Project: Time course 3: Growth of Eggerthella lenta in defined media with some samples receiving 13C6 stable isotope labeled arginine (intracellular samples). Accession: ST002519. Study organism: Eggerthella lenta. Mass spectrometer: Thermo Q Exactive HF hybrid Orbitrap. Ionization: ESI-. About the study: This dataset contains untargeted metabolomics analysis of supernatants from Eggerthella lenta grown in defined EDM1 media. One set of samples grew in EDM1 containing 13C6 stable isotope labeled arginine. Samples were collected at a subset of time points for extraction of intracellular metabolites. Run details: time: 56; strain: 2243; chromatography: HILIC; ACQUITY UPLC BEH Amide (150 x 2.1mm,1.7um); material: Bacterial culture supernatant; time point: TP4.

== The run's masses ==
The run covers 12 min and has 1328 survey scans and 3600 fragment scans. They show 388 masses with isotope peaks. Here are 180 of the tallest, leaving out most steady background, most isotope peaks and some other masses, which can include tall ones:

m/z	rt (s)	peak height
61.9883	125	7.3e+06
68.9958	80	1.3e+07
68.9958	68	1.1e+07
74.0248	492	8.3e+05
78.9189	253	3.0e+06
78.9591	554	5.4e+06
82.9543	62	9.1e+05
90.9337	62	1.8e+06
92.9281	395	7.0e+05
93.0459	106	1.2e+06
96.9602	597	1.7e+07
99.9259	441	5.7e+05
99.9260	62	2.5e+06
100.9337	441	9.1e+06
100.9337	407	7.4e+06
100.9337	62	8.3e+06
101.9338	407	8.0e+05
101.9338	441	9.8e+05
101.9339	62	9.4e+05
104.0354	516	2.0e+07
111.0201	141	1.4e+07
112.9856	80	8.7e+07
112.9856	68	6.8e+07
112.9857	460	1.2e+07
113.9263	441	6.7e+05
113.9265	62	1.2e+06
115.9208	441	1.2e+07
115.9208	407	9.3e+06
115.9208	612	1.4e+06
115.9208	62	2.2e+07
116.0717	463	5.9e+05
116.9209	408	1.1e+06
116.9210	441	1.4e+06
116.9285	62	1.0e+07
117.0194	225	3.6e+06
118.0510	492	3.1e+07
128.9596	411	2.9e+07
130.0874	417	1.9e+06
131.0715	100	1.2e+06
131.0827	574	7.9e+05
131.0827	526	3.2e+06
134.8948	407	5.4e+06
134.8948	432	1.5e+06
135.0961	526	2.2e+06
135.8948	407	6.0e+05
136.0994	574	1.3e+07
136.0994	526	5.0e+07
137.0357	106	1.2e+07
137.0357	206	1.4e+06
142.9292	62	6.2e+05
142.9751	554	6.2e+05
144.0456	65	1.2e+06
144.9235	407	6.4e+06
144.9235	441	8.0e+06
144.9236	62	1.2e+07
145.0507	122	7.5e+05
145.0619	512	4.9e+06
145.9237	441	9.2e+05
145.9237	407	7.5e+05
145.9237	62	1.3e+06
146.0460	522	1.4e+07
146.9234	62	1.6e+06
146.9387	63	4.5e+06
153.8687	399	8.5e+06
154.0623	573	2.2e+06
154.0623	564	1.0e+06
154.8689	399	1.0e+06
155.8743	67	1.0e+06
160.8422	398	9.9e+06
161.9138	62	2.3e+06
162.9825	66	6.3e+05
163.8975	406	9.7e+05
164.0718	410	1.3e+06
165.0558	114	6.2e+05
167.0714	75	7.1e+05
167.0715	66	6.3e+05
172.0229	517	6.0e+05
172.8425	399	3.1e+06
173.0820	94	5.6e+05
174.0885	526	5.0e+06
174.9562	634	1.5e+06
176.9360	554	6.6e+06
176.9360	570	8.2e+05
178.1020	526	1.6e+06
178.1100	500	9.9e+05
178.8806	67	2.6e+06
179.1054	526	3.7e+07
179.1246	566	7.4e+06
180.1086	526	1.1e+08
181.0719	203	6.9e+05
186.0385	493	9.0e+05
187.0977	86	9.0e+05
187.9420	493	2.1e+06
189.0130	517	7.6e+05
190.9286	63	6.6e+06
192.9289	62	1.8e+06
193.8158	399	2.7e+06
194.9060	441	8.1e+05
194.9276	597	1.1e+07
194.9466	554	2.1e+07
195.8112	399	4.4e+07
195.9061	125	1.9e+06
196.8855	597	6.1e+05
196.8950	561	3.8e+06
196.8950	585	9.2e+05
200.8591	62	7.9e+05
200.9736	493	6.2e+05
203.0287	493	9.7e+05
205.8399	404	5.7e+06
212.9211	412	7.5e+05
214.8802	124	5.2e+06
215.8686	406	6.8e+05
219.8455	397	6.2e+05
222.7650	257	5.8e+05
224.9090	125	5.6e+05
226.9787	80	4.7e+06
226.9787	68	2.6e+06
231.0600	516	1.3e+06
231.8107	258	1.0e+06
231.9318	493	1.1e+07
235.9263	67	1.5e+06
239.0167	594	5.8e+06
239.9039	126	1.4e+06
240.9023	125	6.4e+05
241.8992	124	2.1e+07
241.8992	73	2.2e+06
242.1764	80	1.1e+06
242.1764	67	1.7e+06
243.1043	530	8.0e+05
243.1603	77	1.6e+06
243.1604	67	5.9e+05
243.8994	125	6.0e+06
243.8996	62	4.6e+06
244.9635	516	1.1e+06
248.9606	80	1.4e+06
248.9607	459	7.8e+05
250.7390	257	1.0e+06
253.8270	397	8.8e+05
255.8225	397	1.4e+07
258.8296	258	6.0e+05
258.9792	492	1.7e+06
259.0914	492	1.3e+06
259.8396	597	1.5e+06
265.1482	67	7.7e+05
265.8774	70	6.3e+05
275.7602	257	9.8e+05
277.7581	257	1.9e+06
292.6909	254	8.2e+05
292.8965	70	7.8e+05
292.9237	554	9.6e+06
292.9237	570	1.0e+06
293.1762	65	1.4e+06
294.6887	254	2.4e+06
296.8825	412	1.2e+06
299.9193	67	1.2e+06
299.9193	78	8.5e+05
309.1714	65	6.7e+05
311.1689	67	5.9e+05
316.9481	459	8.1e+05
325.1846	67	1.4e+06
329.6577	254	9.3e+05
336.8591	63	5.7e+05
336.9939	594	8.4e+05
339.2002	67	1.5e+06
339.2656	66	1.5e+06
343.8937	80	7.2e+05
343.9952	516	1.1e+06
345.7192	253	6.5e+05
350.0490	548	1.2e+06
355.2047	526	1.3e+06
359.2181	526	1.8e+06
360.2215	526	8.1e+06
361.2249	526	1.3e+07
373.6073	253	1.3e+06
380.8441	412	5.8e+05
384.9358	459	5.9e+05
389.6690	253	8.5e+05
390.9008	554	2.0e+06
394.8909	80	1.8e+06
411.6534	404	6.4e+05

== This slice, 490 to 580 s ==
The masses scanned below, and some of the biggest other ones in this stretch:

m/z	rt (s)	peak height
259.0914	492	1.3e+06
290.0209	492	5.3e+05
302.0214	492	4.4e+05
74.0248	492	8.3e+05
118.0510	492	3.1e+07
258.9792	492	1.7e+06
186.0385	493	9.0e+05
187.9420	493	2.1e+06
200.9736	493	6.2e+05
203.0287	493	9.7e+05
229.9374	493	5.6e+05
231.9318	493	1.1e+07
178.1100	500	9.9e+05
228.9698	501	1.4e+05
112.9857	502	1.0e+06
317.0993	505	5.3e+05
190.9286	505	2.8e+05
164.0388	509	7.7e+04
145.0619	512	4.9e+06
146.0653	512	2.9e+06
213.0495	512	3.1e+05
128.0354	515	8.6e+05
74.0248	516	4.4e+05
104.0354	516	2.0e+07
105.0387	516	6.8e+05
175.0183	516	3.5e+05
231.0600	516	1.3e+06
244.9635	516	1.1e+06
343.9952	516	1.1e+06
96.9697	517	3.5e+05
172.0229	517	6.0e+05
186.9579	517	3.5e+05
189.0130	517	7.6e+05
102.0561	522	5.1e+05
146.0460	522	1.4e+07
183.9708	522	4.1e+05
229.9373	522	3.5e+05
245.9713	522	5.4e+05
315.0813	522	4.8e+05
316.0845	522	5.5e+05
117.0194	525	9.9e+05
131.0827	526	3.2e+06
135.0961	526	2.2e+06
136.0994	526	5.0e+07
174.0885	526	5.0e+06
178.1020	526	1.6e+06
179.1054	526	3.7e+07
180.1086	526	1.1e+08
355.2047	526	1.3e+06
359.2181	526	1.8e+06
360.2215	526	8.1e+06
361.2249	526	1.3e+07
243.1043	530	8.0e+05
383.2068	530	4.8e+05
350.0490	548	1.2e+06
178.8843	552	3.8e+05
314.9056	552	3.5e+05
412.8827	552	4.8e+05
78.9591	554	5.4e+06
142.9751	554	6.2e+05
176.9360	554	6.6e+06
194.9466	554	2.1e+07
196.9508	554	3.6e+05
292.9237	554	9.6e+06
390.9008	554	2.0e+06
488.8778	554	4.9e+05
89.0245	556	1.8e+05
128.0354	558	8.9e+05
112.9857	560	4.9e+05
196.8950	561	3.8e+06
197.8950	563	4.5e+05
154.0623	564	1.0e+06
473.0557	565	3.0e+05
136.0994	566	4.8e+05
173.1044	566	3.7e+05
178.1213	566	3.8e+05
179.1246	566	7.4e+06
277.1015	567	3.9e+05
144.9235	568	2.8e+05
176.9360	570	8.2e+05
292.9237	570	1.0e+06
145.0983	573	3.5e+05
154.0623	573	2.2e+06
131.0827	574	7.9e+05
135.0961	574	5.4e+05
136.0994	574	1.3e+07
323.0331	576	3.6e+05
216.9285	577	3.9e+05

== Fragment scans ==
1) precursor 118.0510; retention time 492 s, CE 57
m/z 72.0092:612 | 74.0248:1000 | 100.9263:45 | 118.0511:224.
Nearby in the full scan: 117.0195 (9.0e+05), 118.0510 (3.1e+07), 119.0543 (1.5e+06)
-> The ion is C4H8NO3-.
Assigned peaks:
72.0092 C2H2NO2- loss of C2H6O
74.0248 C2H4NO2- loss of C2H4O
118.0511 C4H8NO3- (precursor)

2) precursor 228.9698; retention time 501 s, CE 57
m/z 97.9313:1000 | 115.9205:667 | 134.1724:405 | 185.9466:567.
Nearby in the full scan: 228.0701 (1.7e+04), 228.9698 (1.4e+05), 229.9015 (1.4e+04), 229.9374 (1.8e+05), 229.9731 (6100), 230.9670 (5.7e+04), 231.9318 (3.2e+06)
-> Likely inorganic or metal-containing ion.

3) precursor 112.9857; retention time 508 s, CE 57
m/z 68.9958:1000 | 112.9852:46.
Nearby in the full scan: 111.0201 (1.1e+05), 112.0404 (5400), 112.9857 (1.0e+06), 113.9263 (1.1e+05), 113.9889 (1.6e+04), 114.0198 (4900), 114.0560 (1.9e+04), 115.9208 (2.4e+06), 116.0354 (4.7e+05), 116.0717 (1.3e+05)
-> Likely Trifluoroacetic acid, O=C(O)C(F)(F)F (C2HF3O2, [M-H]-). Likely class: Carboxylic acids and derivatives.
Assigned peaks:
68.9958 CF3- loss of CO2
112.9852 C2F3O2- (precursor)
Candidates for C2HF3O2 [M-H]-, with the chance of each:
Trifluoroacetic acid, O=C(O)C(F)(F)F, p=0.82
none of these, p=0.18

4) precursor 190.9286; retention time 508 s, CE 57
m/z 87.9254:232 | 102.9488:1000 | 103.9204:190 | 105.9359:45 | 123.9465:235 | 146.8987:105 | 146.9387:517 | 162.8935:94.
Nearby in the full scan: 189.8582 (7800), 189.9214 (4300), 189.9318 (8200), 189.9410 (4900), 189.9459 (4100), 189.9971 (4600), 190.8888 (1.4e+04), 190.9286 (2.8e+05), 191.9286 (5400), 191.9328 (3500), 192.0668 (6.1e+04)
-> Likely inorganic or metal-containing ion.

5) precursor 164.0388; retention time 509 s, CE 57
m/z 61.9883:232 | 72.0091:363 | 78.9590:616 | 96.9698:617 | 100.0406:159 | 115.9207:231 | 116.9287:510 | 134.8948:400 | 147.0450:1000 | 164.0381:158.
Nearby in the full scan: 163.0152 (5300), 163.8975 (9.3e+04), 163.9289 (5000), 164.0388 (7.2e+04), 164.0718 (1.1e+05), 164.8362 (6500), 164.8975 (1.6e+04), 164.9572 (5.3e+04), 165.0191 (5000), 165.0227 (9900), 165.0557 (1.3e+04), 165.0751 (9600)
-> The ion is C5H10NO3S-. Much of the strong signal is not assigned to this ion. The spectrum may be mixed.

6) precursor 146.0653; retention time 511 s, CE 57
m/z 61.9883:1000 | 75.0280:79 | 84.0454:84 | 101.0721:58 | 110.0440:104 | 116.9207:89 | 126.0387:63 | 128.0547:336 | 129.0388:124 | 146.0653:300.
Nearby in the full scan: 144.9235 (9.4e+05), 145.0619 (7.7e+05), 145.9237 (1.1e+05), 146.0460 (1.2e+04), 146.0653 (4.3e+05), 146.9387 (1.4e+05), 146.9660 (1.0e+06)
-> The ion is C5H9N2O3-. What was isolated is the M+1 isotope of that ion.

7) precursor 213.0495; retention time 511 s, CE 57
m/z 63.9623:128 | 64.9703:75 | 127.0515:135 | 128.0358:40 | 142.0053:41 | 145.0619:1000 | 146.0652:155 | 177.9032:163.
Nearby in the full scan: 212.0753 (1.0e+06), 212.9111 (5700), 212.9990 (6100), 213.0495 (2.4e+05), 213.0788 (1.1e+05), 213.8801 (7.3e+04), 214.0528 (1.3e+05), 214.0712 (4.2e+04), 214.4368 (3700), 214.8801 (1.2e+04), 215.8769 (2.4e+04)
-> No formula scored well. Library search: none.

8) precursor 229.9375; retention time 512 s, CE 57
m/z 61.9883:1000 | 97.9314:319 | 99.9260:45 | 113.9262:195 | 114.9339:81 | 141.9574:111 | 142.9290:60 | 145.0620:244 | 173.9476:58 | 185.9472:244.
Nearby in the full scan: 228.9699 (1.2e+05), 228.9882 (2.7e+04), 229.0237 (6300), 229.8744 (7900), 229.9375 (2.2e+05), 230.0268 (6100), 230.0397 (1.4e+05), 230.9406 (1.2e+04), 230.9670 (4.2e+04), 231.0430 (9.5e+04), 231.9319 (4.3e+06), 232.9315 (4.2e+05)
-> Likely inorganic or metal-containing ion.

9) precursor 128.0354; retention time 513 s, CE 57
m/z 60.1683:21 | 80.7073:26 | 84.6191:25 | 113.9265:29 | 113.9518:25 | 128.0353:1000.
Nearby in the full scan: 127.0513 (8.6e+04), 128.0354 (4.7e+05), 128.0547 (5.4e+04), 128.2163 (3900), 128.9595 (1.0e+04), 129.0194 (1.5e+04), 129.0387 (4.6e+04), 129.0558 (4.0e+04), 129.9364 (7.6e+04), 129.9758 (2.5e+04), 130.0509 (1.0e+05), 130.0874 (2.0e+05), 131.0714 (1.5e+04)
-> Ion formula probably C5H6NO3-. This scan alone may not settle the call.

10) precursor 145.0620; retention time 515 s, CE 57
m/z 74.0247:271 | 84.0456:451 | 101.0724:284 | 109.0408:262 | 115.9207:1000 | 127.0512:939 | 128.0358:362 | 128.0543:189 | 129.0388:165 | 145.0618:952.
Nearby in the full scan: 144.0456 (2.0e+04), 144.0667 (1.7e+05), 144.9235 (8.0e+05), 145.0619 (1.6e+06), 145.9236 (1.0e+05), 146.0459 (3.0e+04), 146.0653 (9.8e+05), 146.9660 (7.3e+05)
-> Losses from the precursor: NH3 to 128.0358, H2O to 127.0512, 2 H2O to 109.0408, CO2 to 101.0724. No formula scored well. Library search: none.

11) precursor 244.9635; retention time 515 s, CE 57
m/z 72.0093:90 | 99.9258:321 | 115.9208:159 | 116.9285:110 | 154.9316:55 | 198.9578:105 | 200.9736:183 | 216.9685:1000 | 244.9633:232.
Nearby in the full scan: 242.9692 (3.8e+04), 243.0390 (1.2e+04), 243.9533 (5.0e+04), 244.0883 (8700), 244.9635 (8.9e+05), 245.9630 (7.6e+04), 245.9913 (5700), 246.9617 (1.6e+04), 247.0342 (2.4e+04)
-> Likely inorganic or metal-containing ion.

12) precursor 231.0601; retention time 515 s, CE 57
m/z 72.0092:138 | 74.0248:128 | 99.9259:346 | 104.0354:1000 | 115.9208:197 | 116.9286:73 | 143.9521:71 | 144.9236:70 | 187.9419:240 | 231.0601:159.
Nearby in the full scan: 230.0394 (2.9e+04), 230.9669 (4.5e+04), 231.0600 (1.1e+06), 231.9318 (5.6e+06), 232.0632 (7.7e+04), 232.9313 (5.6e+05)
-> No formula scored well. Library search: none.

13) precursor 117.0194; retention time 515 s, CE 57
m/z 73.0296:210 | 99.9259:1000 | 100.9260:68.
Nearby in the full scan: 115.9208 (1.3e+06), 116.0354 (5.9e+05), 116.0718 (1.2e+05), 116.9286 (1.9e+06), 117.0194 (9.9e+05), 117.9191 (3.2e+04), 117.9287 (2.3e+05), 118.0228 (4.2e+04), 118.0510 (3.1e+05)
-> The ion is C4H5O4-. The spectrum may be mixed.

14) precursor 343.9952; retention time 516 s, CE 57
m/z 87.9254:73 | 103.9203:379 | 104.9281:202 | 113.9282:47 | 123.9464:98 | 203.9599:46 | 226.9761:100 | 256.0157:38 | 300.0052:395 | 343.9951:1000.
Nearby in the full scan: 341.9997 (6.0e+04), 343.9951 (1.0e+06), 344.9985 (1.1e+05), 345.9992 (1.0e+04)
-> Likely inorganic or metal-containing ion.

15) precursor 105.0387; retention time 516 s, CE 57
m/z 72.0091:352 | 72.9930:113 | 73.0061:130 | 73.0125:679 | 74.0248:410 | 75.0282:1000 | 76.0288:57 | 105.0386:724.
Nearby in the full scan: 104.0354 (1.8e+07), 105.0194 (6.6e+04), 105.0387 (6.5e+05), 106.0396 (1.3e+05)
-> The ion is C3H6NO3-. What was isolated is the M+1 isotope of that ion.

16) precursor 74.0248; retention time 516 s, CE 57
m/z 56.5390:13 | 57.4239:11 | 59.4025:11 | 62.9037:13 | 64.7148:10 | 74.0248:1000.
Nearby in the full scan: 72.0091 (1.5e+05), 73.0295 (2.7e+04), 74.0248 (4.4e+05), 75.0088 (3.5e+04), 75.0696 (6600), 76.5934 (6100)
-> The ion is C2H4NO2-. May be an in-source fragment.

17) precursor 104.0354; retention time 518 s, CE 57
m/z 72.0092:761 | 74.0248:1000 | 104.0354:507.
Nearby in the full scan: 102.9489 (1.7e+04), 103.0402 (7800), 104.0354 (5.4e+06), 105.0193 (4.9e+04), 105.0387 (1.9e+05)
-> Likely formula C3H7NO3 ([M-H]-, ion C3H6NO3-).
Assigned peaks:
72.0092 C2H2NO2- loss of CH4O
74.0248 C2H4NO2- loss of CH2O
104.0354 C3H6NO3- (precursor)
Candidates for C3H7NO3 [M-H]-, with the chance of each:
SERINE, NC(CO)C(=O)O, p=0.48
2,3-dihydroxypropanamide, NC(=O)C(O)CO, p=0.09
none of these, p=0.43

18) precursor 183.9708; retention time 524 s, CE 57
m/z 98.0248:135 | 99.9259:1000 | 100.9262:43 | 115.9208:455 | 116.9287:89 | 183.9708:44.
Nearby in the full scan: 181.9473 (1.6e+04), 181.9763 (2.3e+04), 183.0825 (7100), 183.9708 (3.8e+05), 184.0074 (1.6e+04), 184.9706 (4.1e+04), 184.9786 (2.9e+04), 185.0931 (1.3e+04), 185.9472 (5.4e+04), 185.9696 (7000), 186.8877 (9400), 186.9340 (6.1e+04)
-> Likely inorganic or metal-containing ion.

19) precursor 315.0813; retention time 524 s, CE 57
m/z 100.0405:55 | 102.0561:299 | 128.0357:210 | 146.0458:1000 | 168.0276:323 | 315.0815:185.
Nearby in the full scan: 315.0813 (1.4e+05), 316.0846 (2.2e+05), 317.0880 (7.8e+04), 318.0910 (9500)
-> No formula scored well. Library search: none.

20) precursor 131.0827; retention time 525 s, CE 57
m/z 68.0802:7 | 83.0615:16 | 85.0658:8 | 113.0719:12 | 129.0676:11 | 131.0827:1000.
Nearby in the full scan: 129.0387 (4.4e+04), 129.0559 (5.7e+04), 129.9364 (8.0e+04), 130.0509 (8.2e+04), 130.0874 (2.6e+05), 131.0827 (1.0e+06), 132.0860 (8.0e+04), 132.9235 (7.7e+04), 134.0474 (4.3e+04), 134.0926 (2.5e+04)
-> The ion is C5H11N2O2-. May be an in-source fragment.
Assigned peaks:
83.0615 C4H7N2- loss of CH4O2
113.0719 C5H9N2O- loss of H2O
131.0827 C5H11N2O2- (precursor)

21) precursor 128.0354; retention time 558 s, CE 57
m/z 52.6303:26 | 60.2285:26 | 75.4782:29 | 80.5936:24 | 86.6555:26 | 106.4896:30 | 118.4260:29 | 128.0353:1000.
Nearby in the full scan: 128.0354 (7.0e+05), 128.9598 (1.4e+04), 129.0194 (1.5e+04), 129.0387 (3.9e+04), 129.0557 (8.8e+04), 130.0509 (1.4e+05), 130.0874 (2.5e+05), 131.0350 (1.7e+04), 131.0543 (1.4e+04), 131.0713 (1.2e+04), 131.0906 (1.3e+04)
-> The ion is C5H6NO3-. This scan alone may not settle the call.

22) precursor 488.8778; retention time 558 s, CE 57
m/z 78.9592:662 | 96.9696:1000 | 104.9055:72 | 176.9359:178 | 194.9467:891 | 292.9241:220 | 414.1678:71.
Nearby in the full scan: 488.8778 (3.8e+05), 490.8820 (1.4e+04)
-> Likely inorganic or metal-containing ion.

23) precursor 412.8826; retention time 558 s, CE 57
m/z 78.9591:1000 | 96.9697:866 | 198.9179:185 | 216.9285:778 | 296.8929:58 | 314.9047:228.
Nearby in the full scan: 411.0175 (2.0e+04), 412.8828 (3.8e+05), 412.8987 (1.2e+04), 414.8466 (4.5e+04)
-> Likely inorganic or metal-containing ion.

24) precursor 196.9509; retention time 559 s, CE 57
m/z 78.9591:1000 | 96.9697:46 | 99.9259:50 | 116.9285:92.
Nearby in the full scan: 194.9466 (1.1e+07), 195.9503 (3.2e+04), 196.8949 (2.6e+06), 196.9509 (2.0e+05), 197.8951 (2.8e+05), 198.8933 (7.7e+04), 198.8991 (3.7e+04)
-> Likely inorganic or metal-containing ion. The spectrum may be mixed.

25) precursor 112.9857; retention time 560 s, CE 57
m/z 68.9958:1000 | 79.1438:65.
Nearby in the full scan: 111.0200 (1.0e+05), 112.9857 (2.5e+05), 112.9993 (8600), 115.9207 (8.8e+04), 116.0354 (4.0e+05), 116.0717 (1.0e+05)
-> Likely Trifluoroacetic acid, O=C(O)C(F)(F)F (C2HF3O2, [M-H]-). Likely class: Carboxylic acids and derivatives. This scan alone may not settle the call.
Assigned peaks:
68.9958 CF3- loss of CO2
Candidates for C2HF3O2 [M-H]-, with the chance of each:
Trifluoroacetic acid, O=C(O)C(F)(F)F, p=0.77
none of these, p=0.23

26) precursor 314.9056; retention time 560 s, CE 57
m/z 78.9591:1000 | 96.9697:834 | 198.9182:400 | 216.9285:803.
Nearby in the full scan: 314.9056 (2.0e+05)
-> Likely inorganic or metal-containing ion.

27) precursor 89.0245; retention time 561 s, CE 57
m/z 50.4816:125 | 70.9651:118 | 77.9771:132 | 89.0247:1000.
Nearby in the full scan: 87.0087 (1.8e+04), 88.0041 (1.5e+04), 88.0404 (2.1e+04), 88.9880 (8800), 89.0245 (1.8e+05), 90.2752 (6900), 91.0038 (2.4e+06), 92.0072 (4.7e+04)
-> Ion formula probably C3H5O3-. This scan alone may not settle the call.

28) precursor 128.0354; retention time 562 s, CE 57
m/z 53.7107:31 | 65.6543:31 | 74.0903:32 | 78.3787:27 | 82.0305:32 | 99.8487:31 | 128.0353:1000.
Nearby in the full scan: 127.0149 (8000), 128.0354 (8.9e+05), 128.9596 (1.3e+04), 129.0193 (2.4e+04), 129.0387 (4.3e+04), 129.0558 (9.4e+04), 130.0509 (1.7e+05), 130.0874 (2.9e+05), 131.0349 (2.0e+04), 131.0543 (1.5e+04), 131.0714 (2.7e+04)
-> The ion is C5H6NO3-. This scan alone may not settle the call.

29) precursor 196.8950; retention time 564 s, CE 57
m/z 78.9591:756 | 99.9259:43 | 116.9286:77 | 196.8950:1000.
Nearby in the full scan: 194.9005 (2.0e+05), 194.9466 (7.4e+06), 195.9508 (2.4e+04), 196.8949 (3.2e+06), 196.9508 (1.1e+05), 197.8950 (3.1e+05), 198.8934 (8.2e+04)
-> Likely inorganic or metal-containing ion.

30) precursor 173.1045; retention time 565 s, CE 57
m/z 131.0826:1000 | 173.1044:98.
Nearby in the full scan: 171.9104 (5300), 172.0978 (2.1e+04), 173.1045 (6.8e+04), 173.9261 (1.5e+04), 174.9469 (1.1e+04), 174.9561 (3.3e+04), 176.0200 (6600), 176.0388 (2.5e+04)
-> Likely formula C6H14N4O2 ([M-H]-, ion C6H13N4O2-). Likely class: Carboxylic acids and derivatives.
Assigned peaks:
131.0826 C5H11N2O2- loss of CH2N2
173.1044 C6H13N4O2- (precursor)
Candidates for C6H14N4O2 [M-H]-, with the chance of each:
Arginine, NC(N)=NCCCC(N)C(=O)O, p=0.48
3-amino-5-(diaminomethylideneamino)pentanoic acid, N=C(N)NCCC(N)CC(=O)O, p=0.03
5-(diaminomethylideneamino)-2-hydroxypentanamide, N=C(N)NCCCC(O)C(N)=O (in silico), p=0.03
none of these, p=0.46

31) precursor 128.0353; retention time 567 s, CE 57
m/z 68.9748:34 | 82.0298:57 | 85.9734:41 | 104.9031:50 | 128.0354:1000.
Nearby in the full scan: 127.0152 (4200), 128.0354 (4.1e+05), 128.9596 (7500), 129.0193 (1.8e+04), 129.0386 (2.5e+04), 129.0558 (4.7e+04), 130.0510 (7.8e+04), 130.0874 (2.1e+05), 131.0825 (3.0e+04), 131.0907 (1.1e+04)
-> The ion is C5H6NO3-.

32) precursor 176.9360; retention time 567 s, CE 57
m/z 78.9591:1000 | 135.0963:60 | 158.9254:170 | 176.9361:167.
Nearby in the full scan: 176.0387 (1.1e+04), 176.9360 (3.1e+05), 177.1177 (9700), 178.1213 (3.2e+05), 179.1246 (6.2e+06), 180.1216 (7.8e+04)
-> Likely inorganic or metal-containing ion. This scan alone may not settle the call.

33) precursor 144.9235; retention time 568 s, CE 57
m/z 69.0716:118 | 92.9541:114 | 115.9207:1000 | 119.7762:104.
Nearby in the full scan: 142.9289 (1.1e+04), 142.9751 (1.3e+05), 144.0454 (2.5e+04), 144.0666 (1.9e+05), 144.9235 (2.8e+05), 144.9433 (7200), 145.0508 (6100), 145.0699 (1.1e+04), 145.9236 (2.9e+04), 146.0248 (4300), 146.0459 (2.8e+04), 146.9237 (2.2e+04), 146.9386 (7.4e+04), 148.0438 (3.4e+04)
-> Likely inorganic or metal-containing ion. This scan alone may not settle the call.

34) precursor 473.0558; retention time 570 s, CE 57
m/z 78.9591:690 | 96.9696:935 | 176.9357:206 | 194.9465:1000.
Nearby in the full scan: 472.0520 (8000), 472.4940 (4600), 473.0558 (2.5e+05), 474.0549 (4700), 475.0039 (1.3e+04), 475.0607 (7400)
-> Likely inorganic or metal-containing ion.

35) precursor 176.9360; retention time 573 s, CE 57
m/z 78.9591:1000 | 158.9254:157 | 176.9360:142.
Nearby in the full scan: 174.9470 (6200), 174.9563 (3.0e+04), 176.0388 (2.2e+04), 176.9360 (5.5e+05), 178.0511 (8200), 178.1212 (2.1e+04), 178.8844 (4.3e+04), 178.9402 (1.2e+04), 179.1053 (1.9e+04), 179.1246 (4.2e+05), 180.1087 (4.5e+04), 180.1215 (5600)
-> Likely inorganic or metal-containing ion. This scan alone may not settle the call.

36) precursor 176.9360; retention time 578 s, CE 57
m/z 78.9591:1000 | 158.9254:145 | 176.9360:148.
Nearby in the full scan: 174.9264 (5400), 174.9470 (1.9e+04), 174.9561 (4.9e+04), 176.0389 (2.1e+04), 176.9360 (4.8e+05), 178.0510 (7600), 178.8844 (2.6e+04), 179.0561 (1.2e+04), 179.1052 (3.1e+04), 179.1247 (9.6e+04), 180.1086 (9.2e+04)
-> Likely inorganic or metal-containing ion. This scan alone may not settle the call.

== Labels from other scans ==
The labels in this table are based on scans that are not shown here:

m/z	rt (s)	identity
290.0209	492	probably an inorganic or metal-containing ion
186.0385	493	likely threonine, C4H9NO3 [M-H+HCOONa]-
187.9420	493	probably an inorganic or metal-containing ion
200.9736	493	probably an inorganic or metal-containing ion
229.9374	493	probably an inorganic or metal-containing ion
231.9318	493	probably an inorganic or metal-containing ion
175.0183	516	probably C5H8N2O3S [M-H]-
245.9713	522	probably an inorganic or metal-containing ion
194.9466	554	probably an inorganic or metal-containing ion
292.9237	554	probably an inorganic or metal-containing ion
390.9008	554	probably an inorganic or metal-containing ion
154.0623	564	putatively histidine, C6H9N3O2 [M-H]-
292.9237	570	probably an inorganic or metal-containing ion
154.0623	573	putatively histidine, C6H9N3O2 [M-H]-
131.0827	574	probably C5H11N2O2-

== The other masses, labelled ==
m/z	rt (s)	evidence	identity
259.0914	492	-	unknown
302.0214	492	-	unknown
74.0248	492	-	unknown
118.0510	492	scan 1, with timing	probably [M-H]- of the molecule that gives 186.0385 (likely threonine)
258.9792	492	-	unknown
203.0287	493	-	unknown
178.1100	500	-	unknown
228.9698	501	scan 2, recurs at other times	probably an inorganic or metal-containing ion (perhaps background, or a peak's tail)
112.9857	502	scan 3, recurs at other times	likely Trifluoroacetic acid, C2HF3O2 [M-H]-, usually a lab contaminant (perhaps background, or a peak's tail)
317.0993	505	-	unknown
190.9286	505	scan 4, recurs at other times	probably an inorganic or metal-containing ion (perhaps background, or a peak's tail)
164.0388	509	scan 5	probably C5H10NO3S- (the spectrum may be mixed)
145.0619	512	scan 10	unknown
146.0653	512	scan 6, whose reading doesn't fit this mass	unknown
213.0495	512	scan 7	unknown
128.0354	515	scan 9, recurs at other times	tentatively C5H6NO3- (perhaps background, or a peak's tail)
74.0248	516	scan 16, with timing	C2H4NO2-, probably an in-source fragment of the molecule that gives 104.0354 (C3H7NO3)
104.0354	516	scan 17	probably C3H7NO3 [M-H]-
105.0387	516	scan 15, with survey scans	probably an isotope peak of 104.0354
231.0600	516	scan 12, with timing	probably [2M+Na-2H]- of the molecule that gives 104.0354 (C3H7NO3)
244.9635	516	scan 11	probably an inorganic or metal-containing ion
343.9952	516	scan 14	probably an inorganic or metal-containing ion
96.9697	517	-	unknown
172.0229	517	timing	probably [M-H+HCOONa]- of the molecule that gives 104.0354 (C3H7NO3)
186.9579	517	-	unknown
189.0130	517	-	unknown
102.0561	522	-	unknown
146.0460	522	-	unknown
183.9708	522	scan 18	probably an inorganic or metal-containing ion
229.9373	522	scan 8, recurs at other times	probably an inorganic or metal-containing ion (perhaps background, or a peak's tail)
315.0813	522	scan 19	unknown
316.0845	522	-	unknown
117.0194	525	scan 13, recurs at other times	probably C4H5O4- (the spectrum may be mixed) (perhaps background, or a peak's tail)
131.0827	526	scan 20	C5H11N2O2-
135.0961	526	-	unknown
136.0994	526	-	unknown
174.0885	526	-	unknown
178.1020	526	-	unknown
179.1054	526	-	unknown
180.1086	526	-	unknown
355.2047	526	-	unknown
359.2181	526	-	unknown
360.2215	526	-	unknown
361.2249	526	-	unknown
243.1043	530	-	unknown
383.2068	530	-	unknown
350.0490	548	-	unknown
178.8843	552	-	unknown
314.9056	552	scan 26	probably an inorganic or metal-containing ion
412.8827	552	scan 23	probably an inorganic or metal-containing ion
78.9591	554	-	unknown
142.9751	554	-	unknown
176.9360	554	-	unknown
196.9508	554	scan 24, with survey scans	probably an isotope peak of 194.9466
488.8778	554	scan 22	probably an inorganic or metal-containing ion
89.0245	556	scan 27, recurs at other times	tentatively C3H5O3- (perhaps background, or a peak's tail)
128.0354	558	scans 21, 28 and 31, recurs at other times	probably C5H6NO3- (perhaps background, or a peak's tail)
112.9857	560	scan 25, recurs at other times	likely Trifluoroacetic acid, C2HF3O2 [M-H]-, usually a lab contaminant (perhaps background, or a peak's tail)
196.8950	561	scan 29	probably an inorganic or metal-containing ion
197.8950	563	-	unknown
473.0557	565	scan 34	probably an inorganic or metal-containing ion
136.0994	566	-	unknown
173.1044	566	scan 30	probably C6H14N4O2 [M-H]-
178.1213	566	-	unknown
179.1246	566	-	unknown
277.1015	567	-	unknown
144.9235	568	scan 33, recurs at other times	probably an inorganic or metal-containing ion (perhaps background, or a peak's tail)
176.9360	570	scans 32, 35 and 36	probably an inorganic or metal-containing ion
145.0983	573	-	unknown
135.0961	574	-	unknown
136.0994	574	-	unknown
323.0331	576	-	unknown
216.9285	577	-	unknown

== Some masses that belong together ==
- At 493 s, 2 masses probably come from one molecule, likely threonine (C4H9NO3): 186.0385 [M-H+HCOONa]- and 118.0510 [M-H]-.
- At 516 s, 4 masses probably come from one molecule, C3H7NO3: 104.0354 [M-H]-, 172.0229 [M-H+HCOONa]-, 231.0600 [2M+Na-2H]- and 74.0248 fragment.